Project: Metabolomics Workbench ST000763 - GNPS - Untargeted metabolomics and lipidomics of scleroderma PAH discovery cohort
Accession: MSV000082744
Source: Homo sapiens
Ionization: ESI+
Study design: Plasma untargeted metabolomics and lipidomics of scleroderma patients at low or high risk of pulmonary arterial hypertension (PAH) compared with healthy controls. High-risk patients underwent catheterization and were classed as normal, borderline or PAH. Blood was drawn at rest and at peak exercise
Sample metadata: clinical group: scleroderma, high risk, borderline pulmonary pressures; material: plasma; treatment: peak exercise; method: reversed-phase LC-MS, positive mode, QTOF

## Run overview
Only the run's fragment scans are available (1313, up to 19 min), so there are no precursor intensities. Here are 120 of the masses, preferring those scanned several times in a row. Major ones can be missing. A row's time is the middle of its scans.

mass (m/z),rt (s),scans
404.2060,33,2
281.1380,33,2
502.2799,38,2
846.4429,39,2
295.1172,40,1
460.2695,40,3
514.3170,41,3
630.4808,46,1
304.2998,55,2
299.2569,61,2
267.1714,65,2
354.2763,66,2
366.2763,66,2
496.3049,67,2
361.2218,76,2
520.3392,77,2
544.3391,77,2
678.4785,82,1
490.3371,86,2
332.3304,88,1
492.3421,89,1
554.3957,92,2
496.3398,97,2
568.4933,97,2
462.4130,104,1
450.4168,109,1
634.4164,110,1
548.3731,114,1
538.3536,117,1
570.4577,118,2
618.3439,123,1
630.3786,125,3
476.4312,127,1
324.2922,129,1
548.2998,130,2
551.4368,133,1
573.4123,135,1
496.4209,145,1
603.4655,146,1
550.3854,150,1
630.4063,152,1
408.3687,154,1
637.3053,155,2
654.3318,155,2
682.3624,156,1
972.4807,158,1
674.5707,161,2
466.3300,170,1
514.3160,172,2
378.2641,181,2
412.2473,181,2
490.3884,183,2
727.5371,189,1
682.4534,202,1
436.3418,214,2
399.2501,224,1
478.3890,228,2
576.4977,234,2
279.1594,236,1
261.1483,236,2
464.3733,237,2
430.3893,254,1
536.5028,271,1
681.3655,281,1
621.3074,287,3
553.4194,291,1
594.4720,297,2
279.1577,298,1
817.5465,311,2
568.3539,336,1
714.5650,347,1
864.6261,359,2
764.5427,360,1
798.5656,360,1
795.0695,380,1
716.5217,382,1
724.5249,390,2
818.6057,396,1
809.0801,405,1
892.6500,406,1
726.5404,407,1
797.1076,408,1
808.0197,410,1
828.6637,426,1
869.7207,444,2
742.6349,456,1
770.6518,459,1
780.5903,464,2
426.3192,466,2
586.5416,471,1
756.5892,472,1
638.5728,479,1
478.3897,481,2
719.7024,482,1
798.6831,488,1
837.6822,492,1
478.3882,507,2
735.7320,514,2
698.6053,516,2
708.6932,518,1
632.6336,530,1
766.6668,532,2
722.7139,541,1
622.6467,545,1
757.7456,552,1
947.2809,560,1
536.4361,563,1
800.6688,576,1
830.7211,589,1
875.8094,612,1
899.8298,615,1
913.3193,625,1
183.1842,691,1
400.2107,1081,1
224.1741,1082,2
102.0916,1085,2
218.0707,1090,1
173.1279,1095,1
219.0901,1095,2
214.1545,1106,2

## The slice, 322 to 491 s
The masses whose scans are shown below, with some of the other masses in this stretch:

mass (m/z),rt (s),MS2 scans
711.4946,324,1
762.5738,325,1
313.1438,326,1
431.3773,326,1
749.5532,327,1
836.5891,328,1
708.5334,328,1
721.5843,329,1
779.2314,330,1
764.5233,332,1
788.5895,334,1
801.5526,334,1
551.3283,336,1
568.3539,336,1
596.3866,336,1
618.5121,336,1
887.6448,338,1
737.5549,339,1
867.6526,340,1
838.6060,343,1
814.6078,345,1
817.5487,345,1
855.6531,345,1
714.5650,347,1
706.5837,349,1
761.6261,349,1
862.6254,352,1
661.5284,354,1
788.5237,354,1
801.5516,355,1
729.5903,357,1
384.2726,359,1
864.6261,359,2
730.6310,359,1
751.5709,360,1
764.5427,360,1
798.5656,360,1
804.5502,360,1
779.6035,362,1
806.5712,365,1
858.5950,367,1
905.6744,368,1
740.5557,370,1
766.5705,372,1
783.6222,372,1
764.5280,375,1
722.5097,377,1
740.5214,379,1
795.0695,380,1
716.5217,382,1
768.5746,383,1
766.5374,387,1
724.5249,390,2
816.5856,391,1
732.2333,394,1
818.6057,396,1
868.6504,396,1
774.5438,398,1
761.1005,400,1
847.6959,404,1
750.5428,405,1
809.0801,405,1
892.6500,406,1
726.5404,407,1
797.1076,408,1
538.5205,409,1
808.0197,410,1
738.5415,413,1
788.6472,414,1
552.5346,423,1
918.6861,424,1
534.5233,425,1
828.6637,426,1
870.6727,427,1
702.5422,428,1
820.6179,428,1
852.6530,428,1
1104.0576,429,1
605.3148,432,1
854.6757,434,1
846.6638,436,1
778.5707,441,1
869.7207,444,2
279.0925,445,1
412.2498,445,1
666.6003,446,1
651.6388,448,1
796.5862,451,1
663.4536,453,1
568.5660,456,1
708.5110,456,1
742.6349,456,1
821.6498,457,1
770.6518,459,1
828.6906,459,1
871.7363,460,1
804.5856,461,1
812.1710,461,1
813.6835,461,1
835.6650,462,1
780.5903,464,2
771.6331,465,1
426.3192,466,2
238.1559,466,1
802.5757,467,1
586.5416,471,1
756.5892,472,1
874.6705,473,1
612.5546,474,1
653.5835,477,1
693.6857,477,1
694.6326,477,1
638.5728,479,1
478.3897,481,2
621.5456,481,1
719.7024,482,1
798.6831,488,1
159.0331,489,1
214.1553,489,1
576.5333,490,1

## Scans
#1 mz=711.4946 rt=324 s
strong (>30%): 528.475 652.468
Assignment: Ion formula probably C42H67N2O7+. This ion alone may not settle the call. (p = 0.80)

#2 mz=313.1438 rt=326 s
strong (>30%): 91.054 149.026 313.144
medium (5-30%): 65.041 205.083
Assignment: Ion formula C19H21O4+; adduct and structure open. This scan alone may not settle the call.

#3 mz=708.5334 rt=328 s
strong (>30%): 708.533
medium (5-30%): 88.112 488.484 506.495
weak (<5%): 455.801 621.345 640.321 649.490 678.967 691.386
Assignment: By mass alone: 88.112 C5H14N+. No formula scored well. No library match.

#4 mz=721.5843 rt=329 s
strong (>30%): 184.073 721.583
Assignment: C39H82N2O7P+; most likely C39H81N2O7P as [M+H]+. No structure assigned. (p = 0.74)

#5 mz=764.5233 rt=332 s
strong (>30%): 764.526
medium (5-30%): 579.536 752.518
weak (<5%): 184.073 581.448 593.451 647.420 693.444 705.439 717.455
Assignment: Ion formula probably C41H76NNaO8P+. This scan alone may not settle the call. (p = 0.71)

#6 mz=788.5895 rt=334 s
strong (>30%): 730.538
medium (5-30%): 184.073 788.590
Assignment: Ion formula probably C42H83N3O8P+. (p = 0.58).
Structure candidates for C42H82N3O8P [M+H]+, most likely first: 0.14 CCCCCCCCCCCCCCCC(=O)OCC(COP(=O)([O-])OCC[N+](C)(C)C)OC(=O)CCCCCCCCCCCCC1(CCCC)N=N1; 0.05 CCCCCCCCCCCCCCCCCC(=O)OCC(COP(=O)([O-])OCC[N+](C)(C)C)OC(=O)CCCCCCCCCCC1(CCCC)N=N1; 0.03 CCCCCCCCCCCCCCCCCC(=O)OCC(COP(=O)([O-])OCC[N+](C)(C)C)OC(=O)CCCCC1(CCCCCCCCCC)N=N1; 0.78 not listed

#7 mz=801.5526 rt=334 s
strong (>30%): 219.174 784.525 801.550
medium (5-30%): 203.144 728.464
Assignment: Precursor loses NH3 to 784.525. Tentatively Irganox 3114, CC(C)(C)c1cc(Cn2c(=O)n(Cc3cc(C(C)(C)C)c(O)c(C(C)(C)C)c3)c(=O)n(Cc3cc(C(C)(C)C)c(O)c(C(C)(C)C)c3)c2=O)cc(C(C)(C)C)c1O (C48H69N3O6, [M+NH4]+). (p = 0.66).
Structure candidates for C48H69N3O6 [M+NH4]+, most likely first: 0.66 Irganox 3114, CC(C)(C)c1cc(Cn2c(=O)n(Cc3cc(C(C)(C)C)c(O)c(C(C)(C)C)c3)c(=O)n(Cc3cc(C(C)(C)C)c(O)c(C(C)(C)C)c3)c2=O)cc(C(C)(C)C)c1O; 0.34 not listed

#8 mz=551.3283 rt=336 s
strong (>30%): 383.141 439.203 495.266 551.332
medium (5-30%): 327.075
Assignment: Precursor loses C4H8 to 495.266. Tentatively bis(2,4-ditert-butylphenyl) phenyl phosphate, CC(C)(C)c1ccc(OP(=O)(Oc2ccccc2)Oc2ccc(C(C)(C)C)cc2C(C)(C)C)c(C(C)(C)C)c1 (C34H47O4P, [M+H]+). (p = 0.55).
Structure candidates for C34H47O4P [M+H]+, most likely first: 0.55 bis(2,4-ditert-butylphenyl) phenyl phosphate, CC(C)(C)c1ccc(OP(=O)(Oc2ccccc2)Oc2ccc(C(C)(C)C)cc2C(C)(C)C)c(C(C)(C)C)c1; 0.45 not listed

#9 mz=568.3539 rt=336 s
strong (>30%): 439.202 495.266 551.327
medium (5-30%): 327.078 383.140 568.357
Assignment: Comes out with scan 8, and together they fit one molecule, C34H47O4P, as [M+H]+ there and [M+NH4]+ here. The ion is then C34H51NO4P+.
Structure candidates for C34H47O4P [M+NH4]+, most likely first: 0.22 bis(2,4-ditert-butylphenyl) phenyl phosphate, CC(C)(C)c1ccc(OP(=O)(Oc2ccccc2)Oc2ccc(C(C)(C)C)cc2C(C)(C)C)c(C(C)(C)C)c1; 0.12 CC(C)(C)c1ccc(OP(=O)(Oc2ccc(C(C)(C)C)cc2)Oc2ccc(C(C)(C)C)cc2C(C)(C)C)cc1 (in silico); 0.66 not listed

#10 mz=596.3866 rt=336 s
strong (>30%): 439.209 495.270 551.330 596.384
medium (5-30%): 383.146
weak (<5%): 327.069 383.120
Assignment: Precursor loses C2H7N to 551.330. Tentative formulas, best first: C43H50NO+ 0.09. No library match.

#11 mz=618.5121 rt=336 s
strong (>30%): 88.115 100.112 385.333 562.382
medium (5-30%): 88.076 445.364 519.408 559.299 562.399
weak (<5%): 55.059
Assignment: By mass alone: 100.112 C6H14N+, 88.076 C4H10NO+. No formula scored well. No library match.

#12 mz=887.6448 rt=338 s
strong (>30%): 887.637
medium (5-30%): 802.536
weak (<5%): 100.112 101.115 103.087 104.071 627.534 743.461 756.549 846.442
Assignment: By mass alone: 104.071 C4H10NO2+, 103.087 C4H11N2O+, 100.112 C6H14N+. No formula scored well. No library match.

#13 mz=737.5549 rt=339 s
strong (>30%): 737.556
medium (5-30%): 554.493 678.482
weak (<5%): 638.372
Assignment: Precursor loses C3H9N to 678.482. Likely the lipid SM 35:2;O2 (C40H79N2O6P, [M+Na]+). (p = 0.82)

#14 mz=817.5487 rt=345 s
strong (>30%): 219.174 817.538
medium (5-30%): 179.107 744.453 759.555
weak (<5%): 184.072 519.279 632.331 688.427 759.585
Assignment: Ion formula C48H73N4O7+; adduct and structure open. (p = 0.94).
Structure candidates for C48H69N3O7 [M+NH4]+, most likely first: 0.08 CC(C)(C)c1cc(Cn2c(=O)n(Cc3cc(C(C)(C)C)c(O)c(C(C)(C)C)c3)c(=O)n(Cc3cc(C(C)(C)C)c(O)c(C(C)(C)CO)c3)c2=O)cc(C(C)(C)C)c1O (in silico); 0.06 CC(C)(C)c1cc(Cn2c(=O)n(Cc3cc(C(C)(C)C)c(O)c(C(C)(C)C)c3)c(=O)n(Cc3cc(C(C)(C)C)c(O)c(C(C)(C)C)c3O)c2=O)cc(C(C)(C)C)c1O (in silico); 0.86 not listed

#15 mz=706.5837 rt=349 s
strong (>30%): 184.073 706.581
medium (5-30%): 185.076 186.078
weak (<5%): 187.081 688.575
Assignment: Tentative formulas, best first: C38H81N3O6P+ 0.44. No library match.

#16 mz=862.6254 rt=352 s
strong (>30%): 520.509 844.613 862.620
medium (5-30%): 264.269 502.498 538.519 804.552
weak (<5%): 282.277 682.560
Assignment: Precursor loses C12H20O10 to 538.519. Tentatively the lipid Hex2Cer 34:1;O2 (C46H87NO13, [M+H]+). (p = 0.67)

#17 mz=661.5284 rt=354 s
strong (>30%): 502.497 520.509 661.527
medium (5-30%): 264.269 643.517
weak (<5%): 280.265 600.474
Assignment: Precursor loses H2O to 643.517, C2H8NO4P to 520.509. Likely the lipid PE-Cer 34:1;O2 (C36H73N2O6P, [M+H]+). (p = 0.73)

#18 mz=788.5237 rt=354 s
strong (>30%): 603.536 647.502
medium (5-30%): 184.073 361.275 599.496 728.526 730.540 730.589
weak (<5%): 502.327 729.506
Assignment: Ion formula C45H75NO8P+; adduct and structure open. (p = 0.90) Likely class: Glycerophospholipids.

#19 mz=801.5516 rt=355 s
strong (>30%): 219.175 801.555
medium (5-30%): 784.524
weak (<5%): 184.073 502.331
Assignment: Precursor loses NH3 to 784.524. Tentatively Irganox 3114, CC(C)(C)c1cc(Cn2c(=O)n(Cc3cc(C(C)(C)C)c(O)c(C(C)(C)C)c3)c(=O)n(Cc3cc(C(C)(C)C)c(O)c(C(C)(C)C)c3)c2=O)cc(C(C)(C)C)c1O (C48H69N3O6, [M+NH4]+). (p = 0.63). Likely class: Benzene and substituted derivatives.
Structure candidates for C48H69N3O6 [M+NH4]+, most likely first: 0.63 Irganox 3114, CC(C)(C)c1cc(Cn2c(=O)n(Cc3cc(C(C)(C)C)c(O)c(C(C)(C)C)c3)c(=O)n(Cc3cc(C(C)(C)C)c(O)c(C(C)(C)C)c3)c2=O)cc(C(C)(C)C)c1O; 0.37 not listed

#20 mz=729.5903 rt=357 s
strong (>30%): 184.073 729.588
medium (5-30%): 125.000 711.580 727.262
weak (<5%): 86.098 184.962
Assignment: [M+H]+ of SM 36:2;O2, C41H81N2O6P (rule-based lipid annotation).

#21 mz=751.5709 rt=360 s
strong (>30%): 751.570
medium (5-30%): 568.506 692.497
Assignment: Elutes with scan 20, and the two masses fit one molecule, C41H81N2O6P, as [M+H]+ there and [M+Na]+ here. Precursor loses C3H9N to 692.497. [M+Na]+ of SM 36:2;O2, C41H81N2O6P. (p = 0.96)

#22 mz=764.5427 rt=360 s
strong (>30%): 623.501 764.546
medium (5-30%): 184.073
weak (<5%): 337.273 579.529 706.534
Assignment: Likely the lipid PS 34:0 (C40H78NO10P, [M+H]+). (p = 0.79)

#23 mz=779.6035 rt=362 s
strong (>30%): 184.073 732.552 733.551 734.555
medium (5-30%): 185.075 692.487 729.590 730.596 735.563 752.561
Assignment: Tentatively the lipid SM 40:5;O2 (C45H83N2O6P, [M+H]+). (p = 0.52)

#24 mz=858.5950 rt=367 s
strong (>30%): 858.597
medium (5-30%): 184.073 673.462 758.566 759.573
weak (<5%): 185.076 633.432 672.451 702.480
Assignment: Level 3: PC 42:8 | C50H84NO8P | [M+H]+.

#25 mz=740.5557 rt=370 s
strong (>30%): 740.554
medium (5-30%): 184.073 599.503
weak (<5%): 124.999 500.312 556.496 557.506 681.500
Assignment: ether phosphatidylcholine; PC O-34:4; C42H78NO7P; [M+H]+. Sum composition; the individual chains are not resolved.

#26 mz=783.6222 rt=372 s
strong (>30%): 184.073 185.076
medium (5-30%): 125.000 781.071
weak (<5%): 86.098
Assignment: Ion formula probably C45H86N2O6P+. What was isolated is the M+2 isotope of that ion. (p = 0.52)

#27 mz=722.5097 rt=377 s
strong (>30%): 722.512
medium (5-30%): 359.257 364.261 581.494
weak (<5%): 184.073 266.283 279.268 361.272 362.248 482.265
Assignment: Ion formula C41H73NO7P+; adduct and structure open. (p = 1.00)

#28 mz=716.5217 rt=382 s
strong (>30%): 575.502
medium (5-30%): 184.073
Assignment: Ion formula C39H75NO8P+; adduct and structure open. (p = 0.99)

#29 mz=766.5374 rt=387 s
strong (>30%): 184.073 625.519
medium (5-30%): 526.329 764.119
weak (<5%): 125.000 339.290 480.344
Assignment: Ion formula C43H77NO8P+; adduct and structure open. (p = 1.00)

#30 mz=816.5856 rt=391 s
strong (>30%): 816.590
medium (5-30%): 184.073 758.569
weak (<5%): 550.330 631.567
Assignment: C48H83NO7P+; most likely C48H82NO7P as [M+H]+. No structure assigned. (p = 0.94)

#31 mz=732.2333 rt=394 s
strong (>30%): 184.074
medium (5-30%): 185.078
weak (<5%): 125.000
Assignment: No formula scored well. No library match.

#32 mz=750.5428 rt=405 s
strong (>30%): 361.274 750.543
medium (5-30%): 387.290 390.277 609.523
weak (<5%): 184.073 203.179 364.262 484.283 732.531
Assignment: Ion formula C43H77NO7P+; adduct and structure open. (p = 0.99)

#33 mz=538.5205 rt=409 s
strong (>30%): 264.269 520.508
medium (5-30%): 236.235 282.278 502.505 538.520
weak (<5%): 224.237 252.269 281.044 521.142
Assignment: Fragments are those of a ceramide. Mass fits Cer 34:1;O2, C34H67NO3, as [M+H]+. Only the total of carbons and double bonds is known.

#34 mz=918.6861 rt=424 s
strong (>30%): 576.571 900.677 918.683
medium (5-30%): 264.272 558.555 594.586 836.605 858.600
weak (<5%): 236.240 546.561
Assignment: C50H96NO13+; most likely C50H95NO13 as [M+H]+. No structure assigned. (p = 0.99) Likely class: Sphingolipids.

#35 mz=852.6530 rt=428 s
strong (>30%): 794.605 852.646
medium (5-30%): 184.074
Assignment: Ion formula probably C49H91NO8P+. This scan alone may not settle the call. (p = 0.68)

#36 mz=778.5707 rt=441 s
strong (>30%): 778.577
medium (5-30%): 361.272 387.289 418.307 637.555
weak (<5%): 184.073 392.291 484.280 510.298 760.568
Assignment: Ion formula C45H81NO7P+; adduct and structure open. (p = 1.00)

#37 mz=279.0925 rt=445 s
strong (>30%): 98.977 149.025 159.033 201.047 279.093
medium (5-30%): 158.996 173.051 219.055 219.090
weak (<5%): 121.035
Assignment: Precursor loses C6H6 to 201.047. Ion formula C18H16OP+; adduct and structure open. Much of the strong signal is not assigned to this ion.

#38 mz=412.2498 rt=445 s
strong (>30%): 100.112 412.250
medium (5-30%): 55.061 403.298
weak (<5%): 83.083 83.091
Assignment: By mass alone: 100.112 C6H14N+. Tentative formulas, best first: C25H34NO4+ 0.12. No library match.

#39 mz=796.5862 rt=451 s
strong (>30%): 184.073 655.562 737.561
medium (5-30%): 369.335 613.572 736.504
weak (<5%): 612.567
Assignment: Ion formula C45H83NO8P+; adduct and structure open. (p = 0.99) Likely class: Glycerophospholipids.

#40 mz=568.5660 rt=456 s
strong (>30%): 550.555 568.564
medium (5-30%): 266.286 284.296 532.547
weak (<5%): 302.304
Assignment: Lipid Cer 36:0;O2 (C36H73NO3, [M+H]+), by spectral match.

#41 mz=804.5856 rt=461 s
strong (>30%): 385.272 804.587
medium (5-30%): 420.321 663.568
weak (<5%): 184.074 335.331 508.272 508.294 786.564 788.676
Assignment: Ion formula C47H83NO7P+; adduct and structure open. (p = 0.95)

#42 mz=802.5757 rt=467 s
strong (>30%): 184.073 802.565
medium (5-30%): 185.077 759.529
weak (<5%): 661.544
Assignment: Level 4: C47H81NO7P+.

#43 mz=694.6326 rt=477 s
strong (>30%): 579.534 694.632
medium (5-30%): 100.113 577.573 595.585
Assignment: Ion formula probably C43H84NO5+. (p = 0.70)

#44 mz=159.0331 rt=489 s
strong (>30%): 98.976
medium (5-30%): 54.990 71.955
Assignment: Likely inorganic or metal-containing ion. (p = 0.80)

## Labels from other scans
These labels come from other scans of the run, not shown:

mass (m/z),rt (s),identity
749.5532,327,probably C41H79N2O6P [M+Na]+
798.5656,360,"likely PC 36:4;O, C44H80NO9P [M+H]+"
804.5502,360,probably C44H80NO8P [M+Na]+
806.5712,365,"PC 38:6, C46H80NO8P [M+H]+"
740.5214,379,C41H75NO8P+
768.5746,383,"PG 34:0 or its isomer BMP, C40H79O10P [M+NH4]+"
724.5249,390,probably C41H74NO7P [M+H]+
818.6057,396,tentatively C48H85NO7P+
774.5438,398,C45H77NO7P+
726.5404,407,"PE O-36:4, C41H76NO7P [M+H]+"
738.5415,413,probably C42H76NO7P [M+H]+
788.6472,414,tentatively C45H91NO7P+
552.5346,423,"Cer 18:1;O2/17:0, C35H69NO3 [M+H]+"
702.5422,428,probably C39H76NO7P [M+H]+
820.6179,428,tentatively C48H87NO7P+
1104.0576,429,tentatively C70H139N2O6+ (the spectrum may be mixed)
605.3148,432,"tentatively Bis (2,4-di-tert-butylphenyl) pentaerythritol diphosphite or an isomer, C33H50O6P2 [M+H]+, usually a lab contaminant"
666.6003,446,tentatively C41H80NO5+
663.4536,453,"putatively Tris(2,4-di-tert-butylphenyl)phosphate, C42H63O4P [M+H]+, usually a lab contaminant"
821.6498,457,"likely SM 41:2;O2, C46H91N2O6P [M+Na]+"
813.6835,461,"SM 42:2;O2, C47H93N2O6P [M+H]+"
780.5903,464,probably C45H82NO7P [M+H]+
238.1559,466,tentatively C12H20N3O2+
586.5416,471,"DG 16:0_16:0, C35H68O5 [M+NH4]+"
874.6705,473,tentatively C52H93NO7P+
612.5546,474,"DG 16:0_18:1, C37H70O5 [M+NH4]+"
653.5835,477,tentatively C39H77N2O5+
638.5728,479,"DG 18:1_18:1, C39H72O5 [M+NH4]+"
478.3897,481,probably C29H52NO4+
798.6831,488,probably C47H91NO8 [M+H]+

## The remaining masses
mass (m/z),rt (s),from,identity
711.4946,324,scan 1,tentatively C42H67N2O7+
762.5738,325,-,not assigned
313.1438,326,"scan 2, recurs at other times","probably C19H21O4+ (perhaps background, or a peak's tail)"
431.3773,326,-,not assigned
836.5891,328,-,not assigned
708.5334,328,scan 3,not assigned
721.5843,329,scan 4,probably C39H81N2O7P [M+H]+
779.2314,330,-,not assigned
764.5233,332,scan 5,tentatively C41H76NNaO8P+
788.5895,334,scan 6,tentatively C42H83N3O8P+
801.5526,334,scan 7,"tentatively Irganox 3114, C48H69N3O6 [M+NH4]+, usually a lab contaminant"
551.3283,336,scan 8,"tentatively bis(2,4-ditert-butylphenyl) phenyl phosphate, C34H47O4P [M+H]+, usually a lab contaminant"
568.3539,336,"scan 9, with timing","probably [M+NH4]+ of the molecule that gives 551.3283 (tentatively bis(2,4-ditert-butylphenyl) phenyl phosphate), usually a lab contaminant"
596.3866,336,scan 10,not assigned
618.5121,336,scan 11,not assigned
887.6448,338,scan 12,not assigned
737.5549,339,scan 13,"likely SM 35:2;O2, C40H79N2O6P [M+Na]+"
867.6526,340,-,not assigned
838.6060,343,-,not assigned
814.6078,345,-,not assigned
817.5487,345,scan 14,C48H73N4O7+
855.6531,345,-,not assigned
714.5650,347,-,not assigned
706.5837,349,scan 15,not assigned
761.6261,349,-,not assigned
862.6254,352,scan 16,"tentatively Hex2Cer 34:1;O2, C46H87NO13 [M+H]+"
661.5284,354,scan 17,"likely PE-Cer 34:1;O2, C36H73N2O6P [M+H]+"
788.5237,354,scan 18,C45H75NO8P+
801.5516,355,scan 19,"tentatively Irganox 3114, C48H69N3O6 [M+NH4]+, usually a lab contaminant"
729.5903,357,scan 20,"SM 36:2;O2, C41H81N2O6P [M+H]+"
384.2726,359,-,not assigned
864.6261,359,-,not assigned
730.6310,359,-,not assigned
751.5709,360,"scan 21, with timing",probably [M+Na]+ of the molecule that gives 729.5903 (SM 36:2;O2)
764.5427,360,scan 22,"likely PS 34:0, C40H78NO10P [M+H]+"
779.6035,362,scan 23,"tentatively SM 40:5;O2, C45H83N2O6P [M+H]+"
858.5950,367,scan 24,"PC 42:8, C50H84NO8P [M+H]+"
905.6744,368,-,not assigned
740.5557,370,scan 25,"PC O-34:4, C42H78NO7P [M+H]+"
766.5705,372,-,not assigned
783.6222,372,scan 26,perhaps an isotope peak of C45H86N2O6P+
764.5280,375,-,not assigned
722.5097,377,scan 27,C41H73NO7P+
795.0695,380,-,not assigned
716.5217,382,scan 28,C39H75NO8P+
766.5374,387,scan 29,C43H77NO8P+
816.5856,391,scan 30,probably C48H82NO7P [M+H]+
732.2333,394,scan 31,not assigned
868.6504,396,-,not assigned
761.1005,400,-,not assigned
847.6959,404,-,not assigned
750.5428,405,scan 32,C43H77NO7P+
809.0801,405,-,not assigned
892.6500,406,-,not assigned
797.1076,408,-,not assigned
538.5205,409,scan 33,"Cer 34:1;O2, C34H67NO3 [M+H]+"
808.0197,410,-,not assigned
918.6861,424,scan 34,probably C50H95NO13 [M+H]+
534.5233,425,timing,probably [M+H-H2O]+ of the molecule that gives 552.5346 (Cer 18:1;O2/17:0)
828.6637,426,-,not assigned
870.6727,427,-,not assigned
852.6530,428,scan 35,tentatively C49H91NO8P+
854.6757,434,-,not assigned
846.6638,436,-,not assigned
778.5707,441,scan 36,C45H81NO7P+
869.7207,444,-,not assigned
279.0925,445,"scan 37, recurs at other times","probably C18H16OP+ (the spectrum may be mixed) (perhaps background, or a peak's tail)"
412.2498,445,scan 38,not assigned
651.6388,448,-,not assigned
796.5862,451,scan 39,C45H83NO8P+
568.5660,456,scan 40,"putatively Cer 36:0;O2, C36H73NO3 [M+H]+"
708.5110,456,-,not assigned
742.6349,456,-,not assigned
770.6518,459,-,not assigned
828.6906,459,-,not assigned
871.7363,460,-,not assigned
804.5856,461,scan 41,C47H83NO7P+
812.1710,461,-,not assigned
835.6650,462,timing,probably [M+Na]+ of the molecule that gives 813.6835 (SM 42:2;O2)
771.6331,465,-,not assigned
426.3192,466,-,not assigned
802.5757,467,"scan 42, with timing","C47H81NO7P+, though it may just be [M+Na]+ of the molecule that gives 780.5903 (C45H82NO7P)"
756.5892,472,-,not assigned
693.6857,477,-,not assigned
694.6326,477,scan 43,tentatively C43H84NO5+
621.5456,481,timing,probably [M+H]+ of the molecule that gives 638.5728 (DG 18:1_18:1)
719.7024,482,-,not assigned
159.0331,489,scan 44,probably an inorganic or metal-containing ion
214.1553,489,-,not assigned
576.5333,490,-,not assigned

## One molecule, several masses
- At 336 s, 2 masses probably come from one molecule, tentatively bis(2,4-ditert-butylphenyl) phenyl phosphate (C34H47O4P), usually a lab contaminant: 551.3283 [M+H]+ and 568.3539 [M+NH4]+.
- At 357 s, 2 masses probably come from one molecule, SM 36:2;O2 (C41H81N2O6P): 729.5903 [M+H]+ and 751.5709 [M+Na]+.
- At 423 s, 2 masses probably come from one molecule, Cer 18:1;O2/17:0 (C35H69NO3): 552.5346 [M+H]+ and 534.5233 [M+H-H2O]+.
- At 461 s, 2 masses probably come from one molecule, SM 42:2;O2 (C47H93N2O6P): 813.6835 [M+H]+ and 835.6650 [M+Na]+.
- At 479 s, 2 masses probably come from one molecule, DG 18:1_18:1 (C39H72O5): 638.5728 [M+NH4]+ and 621.5456 [M+H]+.